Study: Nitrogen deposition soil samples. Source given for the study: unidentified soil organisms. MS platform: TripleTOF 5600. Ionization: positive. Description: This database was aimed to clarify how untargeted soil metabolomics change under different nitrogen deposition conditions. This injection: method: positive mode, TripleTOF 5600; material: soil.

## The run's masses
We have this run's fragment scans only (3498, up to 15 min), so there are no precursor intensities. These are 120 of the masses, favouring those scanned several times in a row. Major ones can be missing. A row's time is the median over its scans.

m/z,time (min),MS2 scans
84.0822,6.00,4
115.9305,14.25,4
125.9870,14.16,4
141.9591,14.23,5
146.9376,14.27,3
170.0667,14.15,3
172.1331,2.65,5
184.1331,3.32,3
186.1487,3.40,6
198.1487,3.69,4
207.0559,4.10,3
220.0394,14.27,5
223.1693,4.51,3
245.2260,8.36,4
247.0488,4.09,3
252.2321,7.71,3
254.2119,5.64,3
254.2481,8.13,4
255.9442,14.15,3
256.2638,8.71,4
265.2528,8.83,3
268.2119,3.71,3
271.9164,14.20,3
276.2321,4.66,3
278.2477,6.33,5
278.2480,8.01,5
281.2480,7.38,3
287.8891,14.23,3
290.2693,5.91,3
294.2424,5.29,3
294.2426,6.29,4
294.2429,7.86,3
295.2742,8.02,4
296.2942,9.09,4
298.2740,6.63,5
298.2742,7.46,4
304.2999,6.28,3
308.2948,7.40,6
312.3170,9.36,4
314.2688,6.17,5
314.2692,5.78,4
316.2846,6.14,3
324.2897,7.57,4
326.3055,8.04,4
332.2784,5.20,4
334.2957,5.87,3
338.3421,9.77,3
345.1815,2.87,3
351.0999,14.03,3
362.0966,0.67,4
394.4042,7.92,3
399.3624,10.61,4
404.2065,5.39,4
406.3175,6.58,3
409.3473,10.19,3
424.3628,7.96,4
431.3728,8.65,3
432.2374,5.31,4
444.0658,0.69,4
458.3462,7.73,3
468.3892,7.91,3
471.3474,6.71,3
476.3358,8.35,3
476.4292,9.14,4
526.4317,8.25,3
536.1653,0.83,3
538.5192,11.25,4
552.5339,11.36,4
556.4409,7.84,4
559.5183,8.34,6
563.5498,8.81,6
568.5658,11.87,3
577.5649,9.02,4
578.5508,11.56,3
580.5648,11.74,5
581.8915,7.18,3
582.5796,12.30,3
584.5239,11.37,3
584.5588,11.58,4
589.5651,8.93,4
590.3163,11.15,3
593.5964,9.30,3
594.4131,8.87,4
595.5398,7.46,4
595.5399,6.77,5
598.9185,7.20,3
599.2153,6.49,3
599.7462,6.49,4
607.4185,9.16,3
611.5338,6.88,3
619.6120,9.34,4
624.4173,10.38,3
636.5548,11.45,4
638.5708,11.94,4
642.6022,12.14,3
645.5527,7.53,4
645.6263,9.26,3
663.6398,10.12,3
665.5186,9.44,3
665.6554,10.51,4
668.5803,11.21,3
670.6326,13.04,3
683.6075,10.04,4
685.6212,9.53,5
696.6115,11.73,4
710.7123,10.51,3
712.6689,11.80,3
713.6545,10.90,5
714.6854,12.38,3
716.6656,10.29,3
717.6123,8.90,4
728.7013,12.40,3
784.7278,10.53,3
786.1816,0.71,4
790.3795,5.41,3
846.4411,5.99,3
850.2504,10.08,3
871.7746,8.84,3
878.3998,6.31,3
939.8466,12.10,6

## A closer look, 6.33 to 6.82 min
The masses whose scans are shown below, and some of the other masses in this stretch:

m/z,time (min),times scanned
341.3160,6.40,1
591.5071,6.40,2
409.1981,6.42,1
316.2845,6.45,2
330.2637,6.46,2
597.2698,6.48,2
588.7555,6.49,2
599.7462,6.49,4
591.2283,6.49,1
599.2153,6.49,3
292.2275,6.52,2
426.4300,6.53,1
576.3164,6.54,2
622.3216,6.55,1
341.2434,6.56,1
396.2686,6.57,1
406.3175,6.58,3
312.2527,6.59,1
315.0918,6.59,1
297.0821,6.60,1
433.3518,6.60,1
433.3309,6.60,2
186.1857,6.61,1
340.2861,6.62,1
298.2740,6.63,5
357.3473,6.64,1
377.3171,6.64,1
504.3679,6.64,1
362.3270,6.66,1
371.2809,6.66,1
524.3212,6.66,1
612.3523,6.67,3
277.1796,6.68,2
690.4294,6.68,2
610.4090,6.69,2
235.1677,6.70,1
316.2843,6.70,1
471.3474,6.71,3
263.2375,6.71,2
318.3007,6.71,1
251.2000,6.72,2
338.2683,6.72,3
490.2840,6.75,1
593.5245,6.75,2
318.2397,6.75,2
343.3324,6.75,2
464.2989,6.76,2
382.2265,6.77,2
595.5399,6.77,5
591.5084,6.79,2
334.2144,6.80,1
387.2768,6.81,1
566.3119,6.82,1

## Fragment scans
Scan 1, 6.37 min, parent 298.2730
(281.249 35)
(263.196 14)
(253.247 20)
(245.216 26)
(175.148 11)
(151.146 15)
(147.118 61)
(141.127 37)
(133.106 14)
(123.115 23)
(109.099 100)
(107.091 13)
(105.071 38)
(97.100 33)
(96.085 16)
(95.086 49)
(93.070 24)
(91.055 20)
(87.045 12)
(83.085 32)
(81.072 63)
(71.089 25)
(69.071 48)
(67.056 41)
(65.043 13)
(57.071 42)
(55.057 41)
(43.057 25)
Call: Composition C18H36NO2+; not identified further. Much of the strong signal is not assigned to this ion.

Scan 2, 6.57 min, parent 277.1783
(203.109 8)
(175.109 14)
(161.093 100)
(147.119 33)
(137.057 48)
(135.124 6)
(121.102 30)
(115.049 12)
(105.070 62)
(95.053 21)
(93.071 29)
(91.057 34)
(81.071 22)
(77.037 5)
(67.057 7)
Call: Ion formula probably C17H25O3+. This scan alone may not settle the call. Much of the strong signal is not assigned to this ion.

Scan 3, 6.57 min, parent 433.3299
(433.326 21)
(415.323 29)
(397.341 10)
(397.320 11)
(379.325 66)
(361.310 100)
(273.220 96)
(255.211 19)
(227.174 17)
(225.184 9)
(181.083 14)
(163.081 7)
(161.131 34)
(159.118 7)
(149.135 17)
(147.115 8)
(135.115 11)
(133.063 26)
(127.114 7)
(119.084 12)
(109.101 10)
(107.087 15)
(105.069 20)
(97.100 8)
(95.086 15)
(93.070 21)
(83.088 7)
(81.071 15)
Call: Ion formula probably C27H45O4+. (p = 0.88).
Peak formulas, by exact mass:
m/z 81.071 C6H9+
m/z 93.070 C7H9+
m/z 95.086 C7H11+
m/z 97.100 C7H13+
m/z 105.069 C8H9+
m/z 109.101 C8H13+
m/z 161.131 C12H17+
m/z 225.184 C14H25O2+
m/z 255.211 C19H27+
m/z 273.220 C19H29O+
m/z 361.310 C24H41O2+ (C3H4O2 lost)
m/z 415.323 C27H43O3+ (H2O lost)

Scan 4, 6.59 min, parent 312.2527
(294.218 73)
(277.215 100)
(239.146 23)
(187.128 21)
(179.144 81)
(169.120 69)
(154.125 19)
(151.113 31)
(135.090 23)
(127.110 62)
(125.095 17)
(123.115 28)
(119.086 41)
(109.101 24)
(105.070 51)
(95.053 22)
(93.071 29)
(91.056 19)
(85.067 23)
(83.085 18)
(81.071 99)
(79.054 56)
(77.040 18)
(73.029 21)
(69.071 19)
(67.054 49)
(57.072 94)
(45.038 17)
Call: Composition C18H34NO3+; not identified further. This scan alone may not settle the call. (p = 0.98).
Peak formulas, by exact mass:
m/z 67.054 C5H7+
m/z 69.071 C5H9+
m/z 73.029 C3H5O2+
m/z 79.054 C6H7+
m/z 81.071 C6H9+
m/z 83.085 C6H11+
m/z 93.071 C7H9+
m/z 105.070 C8H9+
m/z 109.101 C8H13+
m/z 119.086 C9H11+
m/z 125.095 C8H13O+
m/z 127.110 C8H15O+
m/z 151.113 C10H15O+
m/z 179.144 C12H19O+
m/z 277.215 C18H29O2+ (H2O + NH3 lost)

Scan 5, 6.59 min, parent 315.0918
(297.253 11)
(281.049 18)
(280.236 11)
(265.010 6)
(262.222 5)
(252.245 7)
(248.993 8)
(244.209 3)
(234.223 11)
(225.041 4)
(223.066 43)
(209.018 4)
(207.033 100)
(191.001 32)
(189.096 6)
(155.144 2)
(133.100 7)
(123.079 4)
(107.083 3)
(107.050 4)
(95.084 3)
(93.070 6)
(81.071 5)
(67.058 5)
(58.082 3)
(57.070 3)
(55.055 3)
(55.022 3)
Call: Likely siloxane background ion. (p = 0.95)

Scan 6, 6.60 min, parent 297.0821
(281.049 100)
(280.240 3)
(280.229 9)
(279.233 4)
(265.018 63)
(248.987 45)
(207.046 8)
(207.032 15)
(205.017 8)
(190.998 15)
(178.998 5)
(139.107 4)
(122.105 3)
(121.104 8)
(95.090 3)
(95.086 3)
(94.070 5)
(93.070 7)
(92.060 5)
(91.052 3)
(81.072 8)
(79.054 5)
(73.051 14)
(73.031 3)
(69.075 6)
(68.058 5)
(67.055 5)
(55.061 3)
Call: Likely siloxane background ion. (p = 0.95)

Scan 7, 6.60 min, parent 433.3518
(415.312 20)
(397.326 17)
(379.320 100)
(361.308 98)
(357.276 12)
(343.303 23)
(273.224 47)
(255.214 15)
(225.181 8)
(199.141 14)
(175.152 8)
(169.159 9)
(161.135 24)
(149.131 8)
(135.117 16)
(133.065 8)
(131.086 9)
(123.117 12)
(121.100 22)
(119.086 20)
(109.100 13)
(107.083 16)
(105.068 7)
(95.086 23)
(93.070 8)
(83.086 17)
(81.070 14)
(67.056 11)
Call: Ion formula probably C24H49O6+. (p = 0.63).
Structure candidates for C24H48O6 [M+H]+, most likely first:
Tetrasclerol F, CCCCCCCCCC(O)C(O)CCC(O)C(O)CCCCCCCCC(=O)O (0.38)
something else (0.62)
Peak formulas, by exact mass:
m/z 81.070 C6H9+
m/z 83.086 C6H11+
m/z 93.070 C7H9+
m/z 95.086 C7H11+
m/z 109.100 C8H13+
m/z 119.086 C9H11+
m/z 123.117 C9H15+
m/z 131.086 C10H11+
m/z 133.065 C9H9O+
m/z 135.117 C10H15+
m/z 169.159 C11H21O+
m/z 361.308 C24H41O2+
m/z 379.320 C24H43O3+ (3 H2O lost)

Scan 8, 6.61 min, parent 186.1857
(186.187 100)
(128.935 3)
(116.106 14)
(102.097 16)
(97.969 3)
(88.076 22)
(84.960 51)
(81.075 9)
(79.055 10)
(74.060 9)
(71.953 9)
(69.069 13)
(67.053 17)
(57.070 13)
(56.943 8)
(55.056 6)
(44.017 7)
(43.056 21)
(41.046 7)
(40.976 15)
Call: Ion C11H24NO+, likely [M+H]+ of C11H23NO; structure open.

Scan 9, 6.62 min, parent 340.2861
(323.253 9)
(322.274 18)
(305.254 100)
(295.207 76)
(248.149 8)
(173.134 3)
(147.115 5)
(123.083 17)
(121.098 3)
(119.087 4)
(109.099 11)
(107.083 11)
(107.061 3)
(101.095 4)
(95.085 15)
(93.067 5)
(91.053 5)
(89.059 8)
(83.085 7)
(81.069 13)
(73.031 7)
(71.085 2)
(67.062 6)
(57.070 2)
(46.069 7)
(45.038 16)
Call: Ion formula probably C20H38NO3+. Much of the strong signal is not assigned to this ion.

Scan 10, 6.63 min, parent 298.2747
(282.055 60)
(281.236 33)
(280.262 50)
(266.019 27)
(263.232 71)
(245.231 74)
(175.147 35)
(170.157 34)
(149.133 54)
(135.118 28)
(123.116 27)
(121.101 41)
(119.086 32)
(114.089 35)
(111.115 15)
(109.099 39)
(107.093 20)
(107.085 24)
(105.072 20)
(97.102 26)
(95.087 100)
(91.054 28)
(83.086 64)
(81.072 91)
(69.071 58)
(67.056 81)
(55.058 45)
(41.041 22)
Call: Composition C18H36NO2+; not identified further. This scan alone may not settle the call. Much of the strong signal is not assigned to this ion.

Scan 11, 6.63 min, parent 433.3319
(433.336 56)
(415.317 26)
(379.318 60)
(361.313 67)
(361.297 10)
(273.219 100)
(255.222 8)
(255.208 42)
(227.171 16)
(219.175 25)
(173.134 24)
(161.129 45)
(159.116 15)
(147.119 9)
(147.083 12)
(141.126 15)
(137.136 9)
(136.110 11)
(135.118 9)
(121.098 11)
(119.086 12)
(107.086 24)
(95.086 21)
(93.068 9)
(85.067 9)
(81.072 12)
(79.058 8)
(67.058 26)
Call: Fragments with one fitting formula: 135.118 C10H15+, 119.086 C9H11+, 107.086 C8H11+, 95.086 C7H11+. No confident formula. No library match. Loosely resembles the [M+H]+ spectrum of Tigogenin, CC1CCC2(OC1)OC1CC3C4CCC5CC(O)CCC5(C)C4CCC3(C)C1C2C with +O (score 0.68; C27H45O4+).

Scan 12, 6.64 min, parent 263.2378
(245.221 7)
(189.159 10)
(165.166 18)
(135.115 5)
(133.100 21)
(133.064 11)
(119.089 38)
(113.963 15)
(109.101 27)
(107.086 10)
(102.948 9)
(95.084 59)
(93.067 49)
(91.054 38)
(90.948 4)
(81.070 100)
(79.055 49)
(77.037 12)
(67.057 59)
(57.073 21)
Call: Fragments with one fitting formula: 109.101 C8H13+, 107.086 C8H11+, 81.070 C6H9+, 79.055 C6H7+. No confident formula. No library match.

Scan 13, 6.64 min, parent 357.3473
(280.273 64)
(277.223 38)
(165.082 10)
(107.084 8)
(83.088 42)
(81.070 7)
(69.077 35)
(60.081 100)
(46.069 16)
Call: Ion formula probably C21H45N2O2+. This scan alone may not settle the call. (p = 0.81).
Peak formulas, by exact mass:
m/z 60.081 C3H10N+
m/z 81.070 C6H9+

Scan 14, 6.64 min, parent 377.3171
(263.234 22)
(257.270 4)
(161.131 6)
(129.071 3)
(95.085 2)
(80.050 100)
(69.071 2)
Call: Ion formula probably C23H41N2O2+. (p = 0.68).
Peak formulas, by exact mass:
m/z 80.050 C5H6N+
m/z 161.131 C12H17+
m/z 263.234 C18H31O+

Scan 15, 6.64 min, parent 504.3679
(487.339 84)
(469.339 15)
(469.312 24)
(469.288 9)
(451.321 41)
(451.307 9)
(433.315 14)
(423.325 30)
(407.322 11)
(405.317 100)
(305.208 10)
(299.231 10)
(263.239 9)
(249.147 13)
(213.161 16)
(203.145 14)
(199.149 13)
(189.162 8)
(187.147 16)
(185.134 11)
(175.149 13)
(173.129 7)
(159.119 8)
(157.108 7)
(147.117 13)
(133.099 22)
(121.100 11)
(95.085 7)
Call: Ion formula probably C30H50NO5+. (p = 0.84).
Peak formulas, by exact mass:
m/z 95.085 C7H11+
m/z 121.100 C9H13+
m/z 147.117 C11H15+
m/z 175.149 C13H19+
m/z 185.134 C14H17+
m/z 187.147 C14H19+
m/z 189.162 C14H21+
m/z 199.149 C15H19+
m/z 249.147 C15H21O3+
m/z 263.239 C18H31O+
m/z 405.317 C29H41O+
m/z 423.325 C29H43O2+
m/z 451.321 C30H43O3+ (2 H2O + NH3 lost)
m/z 487.339 C30H47O5+ (NH3 lost)

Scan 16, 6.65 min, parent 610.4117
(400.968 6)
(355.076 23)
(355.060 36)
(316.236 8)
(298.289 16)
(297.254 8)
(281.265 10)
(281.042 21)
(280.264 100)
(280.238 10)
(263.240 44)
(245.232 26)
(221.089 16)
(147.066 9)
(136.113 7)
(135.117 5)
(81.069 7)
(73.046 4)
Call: Fragments with one fitting formula: 136.113 C9H14N+, 135.117 C10H15+. No confident formula. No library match.

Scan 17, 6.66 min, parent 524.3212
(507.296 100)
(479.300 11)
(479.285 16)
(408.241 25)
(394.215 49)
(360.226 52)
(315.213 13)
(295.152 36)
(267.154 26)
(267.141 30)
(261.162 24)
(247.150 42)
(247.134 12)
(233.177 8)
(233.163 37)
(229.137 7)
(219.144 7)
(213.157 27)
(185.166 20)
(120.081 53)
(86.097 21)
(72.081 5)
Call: Ion formula probably C29H42N5O4+. (p = 0.64).
Peak formulas, by exact mass:
m/z 72.081 C4H10N+
m/z 86.097 C5H12N+
m/z 120.081 C8H10N+
m/z 185.166 C10H21N2O+
m/z 219.144 C8H19N4O3+
m/z 247.134 C15H19O3+
m/z 247.150 C19H19+
m/z 261.162 C20H21+
m/z 315.213 C24H27+
m/z 360.226 C20H30N3O3+
m/z 479.300 C28H39N4O3+ (CH3NO lost)
m/z 507.296 C29H39N4O4+ (NH3 lost)

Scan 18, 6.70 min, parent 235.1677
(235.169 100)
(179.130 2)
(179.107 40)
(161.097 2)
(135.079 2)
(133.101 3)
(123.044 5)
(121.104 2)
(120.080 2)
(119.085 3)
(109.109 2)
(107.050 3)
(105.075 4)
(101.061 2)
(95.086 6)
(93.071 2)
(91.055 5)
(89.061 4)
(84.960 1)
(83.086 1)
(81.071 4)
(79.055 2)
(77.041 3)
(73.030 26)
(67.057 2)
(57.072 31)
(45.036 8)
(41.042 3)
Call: Ion C15H23O2+, likely [M+H]+ of C15H22O2; structure open. (p = 0.84).
Peak formulas, by exact mass:
m/z 73.030 C3H5O2+
m/z 79.055 C6H7+
m/z 81.071 C6H9+
m/z 91.055 C7H7+
m/z 93.071 C7H9+
m/z 95.086 C7H11+
m/z 101.061 C5H9O2+
m/z 107.050 C7H7O+
m/z 119.085 C9H11+
m/z 123.044 C7H7O2+
m/z 133.101 C10H13+
m/z 135.079 C9H11O+
m/z 161.097 C11H13O+ (C4H10O lost)
m/z 179.107 C11H15O2+ (C4H8 lost)
m/z 235.169 precursor

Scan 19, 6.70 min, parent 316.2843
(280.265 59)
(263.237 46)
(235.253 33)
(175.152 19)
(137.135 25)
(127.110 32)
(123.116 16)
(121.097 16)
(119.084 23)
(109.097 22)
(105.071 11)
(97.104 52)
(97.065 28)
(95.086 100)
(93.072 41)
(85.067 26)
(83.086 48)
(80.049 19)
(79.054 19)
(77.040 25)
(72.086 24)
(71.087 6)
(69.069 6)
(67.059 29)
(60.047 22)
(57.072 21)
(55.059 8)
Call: Composition C18H38NO3+; not identified further. (p = 0.96).
Peak formulas, by exact mass:
m/z 69.069 C5H9+
m/z 79.054 C6H7+
m/z 83.086 C6H11+
m/z 95.086 C7H11+
m/z 97.065 C6H9O+
m/z 105.071 C8H9+
m/z 119.084 C9H11+
m/z 123.116 C9H15+
m/z 127.110 C8H15O+
m/z 263.237 C18H31O+ (2 H2O + NH3 lost)
m/z 280.265 C18H34NO+ (2 H2O lost)

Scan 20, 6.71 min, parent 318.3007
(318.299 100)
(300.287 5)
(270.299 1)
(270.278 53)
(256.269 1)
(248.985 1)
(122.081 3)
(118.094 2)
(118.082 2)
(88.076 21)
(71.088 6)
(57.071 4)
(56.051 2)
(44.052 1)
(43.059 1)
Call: Composition C18H40NO3+; not identified further. (p = 0.99).
Structure candidates for C18H39NO3 [M+H]+, most likely first:
N,N-bis(2-hydroxyethyl)tetradecan-1-amine oxide, CCCCCCCCCCCCCC[N+]([O-])(CCO)CCO (0.27)
something else (0.73)
Peak formulas, by exact mass:
m/z 57.071 C4H9+
m/z 88.076 C4H10NO+
m/z 122.081 C4H12NO3+
m/z 270.278 C17H36NO+ (CH4O2 lost)
m/z 300.287 C18H38NO2+ (H2O lost)
m/z 318.299 precursor

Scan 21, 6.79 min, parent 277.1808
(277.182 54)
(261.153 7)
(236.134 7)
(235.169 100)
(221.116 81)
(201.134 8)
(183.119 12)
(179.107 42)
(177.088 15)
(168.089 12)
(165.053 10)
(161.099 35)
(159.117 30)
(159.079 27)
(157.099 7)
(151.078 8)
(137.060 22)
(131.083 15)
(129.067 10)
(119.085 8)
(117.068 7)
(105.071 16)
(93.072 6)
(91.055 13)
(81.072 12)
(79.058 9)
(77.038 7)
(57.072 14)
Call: Ion C17H25O3+, likely [M+H]+ of C17H24O3; structure open. (p = 0.95).
Peak formulas, by exact mass:
m/z 77.038 C6H5+
m/z 91.055 C7H7+
m/z 105.071 C8H9+
m/z 117.068 C9H9+
m/z 119.085 C9H11+
m/z 137.060 C8H9O2+
m/z 159.079 C11H11O+
m/z 159.117 C12H15+
m/z 179.107 C11H15O2+ (C6H10O lost)
m/z 221.116 C13H17O3+ (C4H8 lost)
m/z 235.169 C15H23O2+ (C2H2O lost)
m/z 277.182 precursor

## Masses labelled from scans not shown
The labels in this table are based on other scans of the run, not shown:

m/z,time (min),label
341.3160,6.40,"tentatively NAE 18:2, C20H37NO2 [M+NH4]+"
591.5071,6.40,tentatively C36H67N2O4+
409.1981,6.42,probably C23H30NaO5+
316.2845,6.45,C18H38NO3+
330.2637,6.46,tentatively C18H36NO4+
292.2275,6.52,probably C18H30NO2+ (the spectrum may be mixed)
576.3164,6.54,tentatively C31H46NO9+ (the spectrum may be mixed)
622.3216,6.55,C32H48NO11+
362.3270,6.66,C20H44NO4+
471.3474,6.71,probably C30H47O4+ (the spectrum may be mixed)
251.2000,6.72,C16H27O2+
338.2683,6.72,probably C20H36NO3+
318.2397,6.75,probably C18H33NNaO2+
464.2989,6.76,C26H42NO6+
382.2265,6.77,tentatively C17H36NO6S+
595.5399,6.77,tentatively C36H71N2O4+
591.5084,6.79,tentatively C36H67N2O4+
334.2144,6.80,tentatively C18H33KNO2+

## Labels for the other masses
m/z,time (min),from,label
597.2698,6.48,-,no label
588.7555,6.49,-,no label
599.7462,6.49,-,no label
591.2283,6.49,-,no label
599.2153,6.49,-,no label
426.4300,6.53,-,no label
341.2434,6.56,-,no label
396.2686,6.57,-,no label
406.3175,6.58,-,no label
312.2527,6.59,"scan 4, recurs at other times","probably C18H34NO3+ (perhaps background, or a peak's tail)"
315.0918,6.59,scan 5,probably a siloxane background ion
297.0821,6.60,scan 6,probably a siloxane background ion
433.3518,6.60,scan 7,tentatively C24H49O6+
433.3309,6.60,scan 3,tentatively C27H45O4+
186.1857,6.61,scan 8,probably C11H23NO [M+H]+
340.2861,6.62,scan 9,tentatively C20H38NO3+ (the spectrum may be mixed)
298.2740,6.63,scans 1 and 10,probably C18H36NO2+ (the spectrum may be mixed)
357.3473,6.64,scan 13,tentatively C21H45N2O2+
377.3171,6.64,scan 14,tentatively C23H41N2O2+
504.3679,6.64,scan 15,tentatively C30H50NO5+
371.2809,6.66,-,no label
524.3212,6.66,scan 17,tentatively C29H42N5O4+
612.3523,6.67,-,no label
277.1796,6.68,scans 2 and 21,probably C17H24O3 [M+H]+
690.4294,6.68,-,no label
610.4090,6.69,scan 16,no label
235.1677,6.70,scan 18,probably C15H22O2 [M+H]+
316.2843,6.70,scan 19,C18H38NO3+
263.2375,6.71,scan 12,no label
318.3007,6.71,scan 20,C18H40NO3+
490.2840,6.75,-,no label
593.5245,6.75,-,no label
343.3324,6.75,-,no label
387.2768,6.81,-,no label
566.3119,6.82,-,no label